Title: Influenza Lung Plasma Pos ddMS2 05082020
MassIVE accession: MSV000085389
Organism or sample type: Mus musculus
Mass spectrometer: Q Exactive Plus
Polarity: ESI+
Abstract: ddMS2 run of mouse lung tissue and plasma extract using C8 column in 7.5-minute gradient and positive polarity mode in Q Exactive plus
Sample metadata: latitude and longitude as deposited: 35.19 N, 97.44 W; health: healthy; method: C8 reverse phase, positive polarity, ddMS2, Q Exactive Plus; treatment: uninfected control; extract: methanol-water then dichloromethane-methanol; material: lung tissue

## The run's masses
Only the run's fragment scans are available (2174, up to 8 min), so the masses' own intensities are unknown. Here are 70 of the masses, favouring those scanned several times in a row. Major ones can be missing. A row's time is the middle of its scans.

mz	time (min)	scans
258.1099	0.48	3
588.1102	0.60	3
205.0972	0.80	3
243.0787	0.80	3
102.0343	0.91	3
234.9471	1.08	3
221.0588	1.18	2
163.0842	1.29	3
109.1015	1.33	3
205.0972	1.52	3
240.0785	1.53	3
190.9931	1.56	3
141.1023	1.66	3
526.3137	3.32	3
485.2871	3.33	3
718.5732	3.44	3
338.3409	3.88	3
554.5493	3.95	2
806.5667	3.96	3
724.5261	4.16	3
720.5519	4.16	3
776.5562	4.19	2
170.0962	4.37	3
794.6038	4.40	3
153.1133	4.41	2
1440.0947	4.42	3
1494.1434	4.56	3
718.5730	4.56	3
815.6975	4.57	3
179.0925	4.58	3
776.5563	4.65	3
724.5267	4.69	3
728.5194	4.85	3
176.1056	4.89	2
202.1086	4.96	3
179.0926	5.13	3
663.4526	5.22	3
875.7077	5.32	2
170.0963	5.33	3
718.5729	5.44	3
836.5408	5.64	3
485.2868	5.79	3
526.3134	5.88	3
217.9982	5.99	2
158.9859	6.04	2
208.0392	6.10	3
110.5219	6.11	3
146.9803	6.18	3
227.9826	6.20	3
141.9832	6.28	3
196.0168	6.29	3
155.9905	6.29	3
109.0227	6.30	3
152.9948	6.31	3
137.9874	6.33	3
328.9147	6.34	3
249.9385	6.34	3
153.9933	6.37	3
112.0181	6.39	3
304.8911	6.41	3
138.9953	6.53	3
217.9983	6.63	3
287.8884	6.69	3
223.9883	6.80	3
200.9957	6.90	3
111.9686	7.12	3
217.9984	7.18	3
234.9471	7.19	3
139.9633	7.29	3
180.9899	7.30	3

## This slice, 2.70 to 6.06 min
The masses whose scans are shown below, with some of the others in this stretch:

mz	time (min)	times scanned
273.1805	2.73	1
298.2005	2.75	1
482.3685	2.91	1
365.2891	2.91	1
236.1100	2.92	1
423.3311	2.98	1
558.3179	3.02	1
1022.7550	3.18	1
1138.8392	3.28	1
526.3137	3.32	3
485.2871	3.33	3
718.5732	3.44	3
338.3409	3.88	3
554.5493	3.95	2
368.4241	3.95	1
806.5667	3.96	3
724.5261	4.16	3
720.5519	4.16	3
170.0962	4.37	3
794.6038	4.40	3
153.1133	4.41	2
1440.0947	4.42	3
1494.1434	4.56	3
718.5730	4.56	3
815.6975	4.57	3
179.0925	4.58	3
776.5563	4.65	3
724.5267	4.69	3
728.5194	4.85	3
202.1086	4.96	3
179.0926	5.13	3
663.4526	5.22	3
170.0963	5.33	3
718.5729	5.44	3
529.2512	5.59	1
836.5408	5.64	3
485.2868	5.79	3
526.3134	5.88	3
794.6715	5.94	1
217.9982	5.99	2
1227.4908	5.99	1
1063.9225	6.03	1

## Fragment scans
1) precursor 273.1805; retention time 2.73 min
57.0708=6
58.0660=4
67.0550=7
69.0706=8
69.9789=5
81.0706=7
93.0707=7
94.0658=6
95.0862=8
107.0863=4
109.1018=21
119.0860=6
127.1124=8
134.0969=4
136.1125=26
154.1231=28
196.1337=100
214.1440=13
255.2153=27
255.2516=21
Ion C13H25N2O4+, likely [M+NH4]+ of C13H21NO4; structure open. (p = 0.90).
Fragment ions: 214.1440 C11H20NO3+ (C2H5NO lost) | 196.1337 C11H18NO2+ (C2H7NO2 lost) | 154.1231 C9H16NO+ | 136.1125 C9H14N+ | 134.0969 C9H12N+ | 127.1124 C8H15O+ | 119.0860 C9H11+ | 109.1018 C8H13+ | 107.0863 C8H11+ | 95.0862 C7H11+ | 94.0658 C6H8N+ | 93.0707 C7H9+ | 81.0706 C6H9+ | 69.0706 C5H9+ | 67.0550 C5H7+ | 58.0660 C3H8N+ | 57.0708 C4H9+

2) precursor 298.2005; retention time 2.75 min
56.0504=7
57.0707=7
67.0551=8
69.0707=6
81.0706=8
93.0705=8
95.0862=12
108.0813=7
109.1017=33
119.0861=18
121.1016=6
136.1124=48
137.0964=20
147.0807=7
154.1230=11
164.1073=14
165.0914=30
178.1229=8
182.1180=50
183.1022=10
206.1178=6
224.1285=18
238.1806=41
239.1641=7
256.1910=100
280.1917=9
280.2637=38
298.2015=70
The ion is C16H28NO4+. (p = 0.99).
Fragment ions: 298.2015 C16H28NO4+ precursor | 280.1917 C16H26NO3+ (H2O lost) | 256.1910 C14H26NO3+ (C2H2O lost) | 238.1806 C14H24NO2+ (C2H4O2 lost) | 224.1285 C12H18NO3+ (C4H10O lost) | 183.1022 C10H15O3+ | 182.1180 C10H16NO2+ | 178.1229 C11H16NO+ | 165.0914 C10H13O2+ | 164.1073 C10H14NO+ | 154.1230 C9H16NO+ | 147.0807 C10H11O+ | 137.0964 C9H13O+ | 136.1124 C9H14N+ | 121.1016 C9H13+ | 119.0861 C9H11+ | 109.1017 C8H13+ | 108.0813 C7H10N+ | 95.0862 C7H11+ | 93.0705 C7H9+ | 81.0706 C6H9+ | 69.0707 C5H9+ | 67.0551 C5H7+ | 57.0707 C4H9+ | 56.0504 C3H6N+

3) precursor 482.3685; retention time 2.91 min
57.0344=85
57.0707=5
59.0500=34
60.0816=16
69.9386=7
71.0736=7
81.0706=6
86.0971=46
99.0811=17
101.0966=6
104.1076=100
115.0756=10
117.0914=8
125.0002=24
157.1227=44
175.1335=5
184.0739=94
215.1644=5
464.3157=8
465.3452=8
Small ions: 104.1076 C5H14NO+, 101.0966 C6H13O+, 99.0811 C6H11O+, 86.0971 C5H12N+, 81.0706 C6H9+, 60.0816 C3H10N+, 59.0500 C3H7O+, 57.0707 C4H9+, 57.0344 C3H5O+. Possible markers: 104.1076 (choline).

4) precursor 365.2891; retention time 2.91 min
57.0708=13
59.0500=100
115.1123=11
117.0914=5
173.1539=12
Ion C19H41O6+, likely [M+H]+ of C19H40O6; structure open. (p = 0.98).
Fragment ions: 173.1539 C10H21O2+ | 117.0914 C6H13O2+ | 115.1123 C7H15O+ | 59.0500 C3H7O+ | 57.0708 C4H9+
Ranked candidates for C19H40O6 [M+H]+: 5,8,11,14-tetramethyl-4,7,10,13,16-pentaoxaicosan-2-ol, CCCCOCC(C)OCC(C)OCC(C)OCC(C)OCC(C)O: 0.08 | CCCCOC(C)COC(C)COC(C)COC(C)COC(C)CO: 0.06 | none of these: 0.86

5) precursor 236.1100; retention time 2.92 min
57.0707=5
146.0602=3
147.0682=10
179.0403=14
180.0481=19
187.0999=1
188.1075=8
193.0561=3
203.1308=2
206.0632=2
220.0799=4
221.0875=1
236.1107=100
Ion C13H18NOS+, likely [M+H]+ of C13H17NOS; structure open. (p = 0.97).
Fragment ions: 236.1107 C13H18NOS+ precursor | 220.0799 C12H14NOS+ (CH4 lost) | 203.1308 C13H17NO+• | 193.0561 C10H11NOS+• | 188.1075 C12H14NO+ (CH4S lost) | 180.0481 C9H10NOS+ (C4H8 lost) | 179.0403 C9H9NOS+• | 147.0682 C9H9NO+• | 146.0602 C9H8NO+ (C4H10S lost) | 57.0707 C4H9+

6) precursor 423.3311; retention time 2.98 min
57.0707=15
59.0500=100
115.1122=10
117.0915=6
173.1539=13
The ion is C22H47O7+. (p = 0.99).
Fragment ions: 173.1539 C10H21O2+ | 117.0915 C6H13O2+ | 115.1122 C7H15O+ | 59.0500 C3H7O+ | 57.0707 C4H9+
Ranked candidates for C22H46O7 [M+H]+: CCCCOCC(C)OCC(C)OCC(C)OCC(C)OCC(C)OCC(C)O: 0.23 | CCCCOC(C)COC(C)COC(C)COC(C)COC(C)COC(C)CO: 0.06 | CC(C)COC(C)COC(C)COC(C)COC(C)COC(C)COC(C)CO: 0.05 | none of these: 0.66

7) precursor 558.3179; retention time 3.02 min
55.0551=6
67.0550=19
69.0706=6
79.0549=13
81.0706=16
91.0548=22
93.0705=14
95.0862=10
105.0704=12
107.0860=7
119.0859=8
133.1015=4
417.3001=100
The ion is C28H49NO8P+.

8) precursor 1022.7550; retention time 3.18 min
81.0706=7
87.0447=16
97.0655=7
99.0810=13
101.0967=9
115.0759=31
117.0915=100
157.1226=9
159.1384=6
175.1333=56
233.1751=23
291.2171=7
Tentatively CC(O)COC(C)COC(C)COC(C)COC(C)COC(C)COC(C)COC(C)COC(C)COC(C)COC(C)COC(C)COC(C)COC(C)COC(C)COC(C)COC(C)CO (C51H104O18, [M+NH4]+). (p = 0.60).
Fragment ions: 291.2171 C15H31O5+ | 233.1751 C12H25O4+ | 175.1333 C9H19O3+ | 159.1384 C9H19O2+ | 157.1226 C9H17O2+ | 117.0915 C6H13O2+ | 115.0759 C6H11O2+ | 101.0967 C6H13O+ | 99.0810 C6H11O+ | 97.0655 C6H9O+ | 87.0447 C4H7O2+ | 81.0706 C6H9+
Ranked candidates for C51H104O18 [M+NH4]+: CC(O)COC(C)COC(C)COC(C)COC(C)COC(C)COC(C)COC(C)COC(C)COC(C)COC(C)COC(C)COC(C)COC(C)COC(C)COC(C)COC(C)CO: 0.60 | none of these: 0.40

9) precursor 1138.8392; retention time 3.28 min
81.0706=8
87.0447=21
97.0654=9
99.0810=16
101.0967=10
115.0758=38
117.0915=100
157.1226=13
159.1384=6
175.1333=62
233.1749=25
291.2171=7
Tentatively CC(O)COC(C)COC(C)COC(C)COC(C)COC(C)COC(C)COC(C)COC(C)COC(C)COC(C)COC(C)COC(C)COC(C)COC(C)COC(C)COC(C)COC(C)COC(C)CO (C57H116O20, [M+NH4]+). (p = 0.62).
Fragment ions: 291.2171 C15H31O5+ | 233.1749 C12H25O4+ | 175.1333 C9H19O3+ | 159.1384 C9H19O2+ | 157.1226 C9H17O2+ | 117.0915 C6H13O2+ | 115.0758 C6H11O2+ | 101.0967 C6H13O+ | 99.0810 C6H11O+ | 97.0654 C6H9O+ | 87.0447 C4H7O2+ | 81.0706 C6H9+
Ranked candidates for C57H116O20 [M+NH4]+: CC(O)COC(C)COC(C)COC(C)COC(C)COC(C)COC(C)COC(C)COC(C)COC(C)COC(C)COC(C)COC(C)COC(C)COC(C)COC(C)COC(C)COC(C)COC(C)CO: 0.62 | none of these: 0.38

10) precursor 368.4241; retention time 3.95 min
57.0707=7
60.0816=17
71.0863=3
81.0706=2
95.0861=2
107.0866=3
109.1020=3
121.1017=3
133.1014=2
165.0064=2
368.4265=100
Likely docosyl(trimethyl)azanium, CCCCCCCCCCCCCCCCCCCCCC[N+](C)(C)C or a close isomer (C25H54N, [M]+). (p = 0.71). Class: Organonitrogen compounds.
Fragment ions: 368.4265 C25H54N+ precursor | 71.0863 C5H11+ | 60.0816 C3H10N+ | 57.0707 C4H9+

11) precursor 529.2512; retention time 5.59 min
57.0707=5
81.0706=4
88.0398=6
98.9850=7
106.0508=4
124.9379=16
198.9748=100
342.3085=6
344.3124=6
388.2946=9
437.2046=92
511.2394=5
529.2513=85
Small ions: 88.0398 C3H6NO2+, 57.0707 C4H9+.

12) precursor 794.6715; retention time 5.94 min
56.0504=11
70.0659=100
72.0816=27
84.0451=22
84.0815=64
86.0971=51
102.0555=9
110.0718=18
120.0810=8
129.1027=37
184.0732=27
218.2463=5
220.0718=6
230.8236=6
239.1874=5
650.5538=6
Small ions: 120.0810 C8H10N+, 110.0718 C5H8N3+, 102.0555 C4H8NO2+, 86.0971 C5H12N+, 84.0815 C5H10N+, 84.0451 C4H6NO+, 72.0816 C4H10N+, 70.0659 C4H8N+, 56.0504 C3H6N+. Possible markers: 110.0718 (histidine immonium), 84.0815 (lysine or pipecolate immonium), 84.0451 (glutamate or glutamine fragment).

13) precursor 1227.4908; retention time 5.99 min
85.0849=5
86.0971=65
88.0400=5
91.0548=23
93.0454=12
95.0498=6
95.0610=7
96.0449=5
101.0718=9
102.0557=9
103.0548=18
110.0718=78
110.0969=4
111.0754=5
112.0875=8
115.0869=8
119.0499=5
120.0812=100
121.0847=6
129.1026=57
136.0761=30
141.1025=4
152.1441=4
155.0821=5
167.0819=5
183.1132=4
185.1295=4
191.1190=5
Small ions: 120.0812 C8H10N+, 115.0869 C5H11N2O+, 112.0875 C5H10N3+, 110.0718 C5H8N3+, 103.0548 C8H7+, 102.0557 C4H8NO2+, 101.0718 C4H9N2O+, 95.0610 C5H7N2+, 95.0498 C6H7O+, 93.0454 C5H5N2+, 91.0548 C7H7+, 86.0971 C5H12N+. Possible markers: 120.0812 (phenylalanine immonium), 110.0718 (histidine immonium), 91.0548 (benzyl or tropylium).

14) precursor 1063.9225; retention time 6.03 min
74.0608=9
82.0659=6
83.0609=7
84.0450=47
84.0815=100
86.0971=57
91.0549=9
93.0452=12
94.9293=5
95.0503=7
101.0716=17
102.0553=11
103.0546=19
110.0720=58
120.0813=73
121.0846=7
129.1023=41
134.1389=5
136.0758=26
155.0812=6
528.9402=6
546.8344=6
Small ions: 120.0813 C8H10N+, 110.0720 C5H8N3+, 103.0546 C8H7+, 102.0553 C4H8NO2+, 101.0716 C4H9N2O+, 95.0503 C6H7O+, 93.0452 C5H5N2+, 91.0549 C7H7+, 86.0971 C5H12N+, 84.0815 C5H10N+, 84.0450 C4H6NO+, 83.0609 C4H7N2+, 82.0659 C5H8N+, 74.0608 C3H8NO+. Possible markers: 120.0813 (phenylalanine immonium), 110.0720 (histidine immonium), 86.0971 (leucine or isoleucine immonium).

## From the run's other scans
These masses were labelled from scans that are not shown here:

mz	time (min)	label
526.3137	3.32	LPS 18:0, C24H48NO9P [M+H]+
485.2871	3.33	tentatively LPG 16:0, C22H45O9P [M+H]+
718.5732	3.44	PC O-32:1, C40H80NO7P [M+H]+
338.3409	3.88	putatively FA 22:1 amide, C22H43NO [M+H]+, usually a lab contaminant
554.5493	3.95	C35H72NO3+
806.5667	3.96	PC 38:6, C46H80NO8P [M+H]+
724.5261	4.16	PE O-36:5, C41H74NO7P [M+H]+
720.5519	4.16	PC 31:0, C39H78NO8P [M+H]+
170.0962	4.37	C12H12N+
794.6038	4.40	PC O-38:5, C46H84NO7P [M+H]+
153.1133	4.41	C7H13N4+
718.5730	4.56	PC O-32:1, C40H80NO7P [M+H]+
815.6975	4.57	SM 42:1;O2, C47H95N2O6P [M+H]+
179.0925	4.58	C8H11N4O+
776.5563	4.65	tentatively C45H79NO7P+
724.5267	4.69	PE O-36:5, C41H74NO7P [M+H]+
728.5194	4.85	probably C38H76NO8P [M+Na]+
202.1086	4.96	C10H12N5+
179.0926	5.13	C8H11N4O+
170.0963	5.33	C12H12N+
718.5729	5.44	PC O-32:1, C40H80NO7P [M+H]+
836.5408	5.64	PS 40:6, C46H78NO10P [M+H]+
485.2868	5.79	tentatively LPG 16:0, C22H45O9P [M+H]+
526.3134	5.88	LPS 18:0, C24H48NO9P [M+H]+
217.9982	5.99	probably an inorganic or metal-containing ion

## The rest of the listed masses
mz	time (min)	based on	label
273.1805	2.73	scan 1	probably C13H21NO4 [M+NH4]+
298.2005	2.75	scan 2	C16H28NO4+
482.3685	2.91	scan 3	no label
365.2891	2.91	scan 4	probably C19H40O6 [M+H]+
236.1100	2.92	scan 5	probably C13H17NOS [M+H]+
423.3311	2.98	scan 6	C22H47O7+
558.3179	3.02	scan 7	probably C28H49NO8P+
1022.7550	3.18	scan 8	tentatively CC(O)COC(C)COC(C)COC(C)COC(C)COC(C)COC(C)COC(C)COC(C)COC(C)COC(C)COC(C)COC(C)COC(C)COC(C)COC(C)COC(C)CO, C51H104O18 [M+NH4]+, usually a lab contaminant
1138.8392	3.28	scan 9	tentatively CC(O)COC(C)COC(C)COC(C)COC(C)COC(C)COC(C)COC(C)COC(C)COC(C)COC(C)COC(C)COC(C)COC(C)COC(C)COC(C)COC(C)COC(C)COC(C)CO, C57H116O20 [M+NH4]+, usually a lab contaminant
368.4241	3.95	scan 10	likely docosyl(trimethyl)azanium or an isomer, C25H54N [M]+, usually a lab contaminant
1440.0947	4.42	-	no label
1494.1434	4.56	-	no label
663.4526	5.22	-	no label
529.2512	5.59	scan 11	no label
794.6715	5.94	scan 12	no label
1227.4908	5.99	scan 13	no label
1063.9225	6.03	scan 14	no label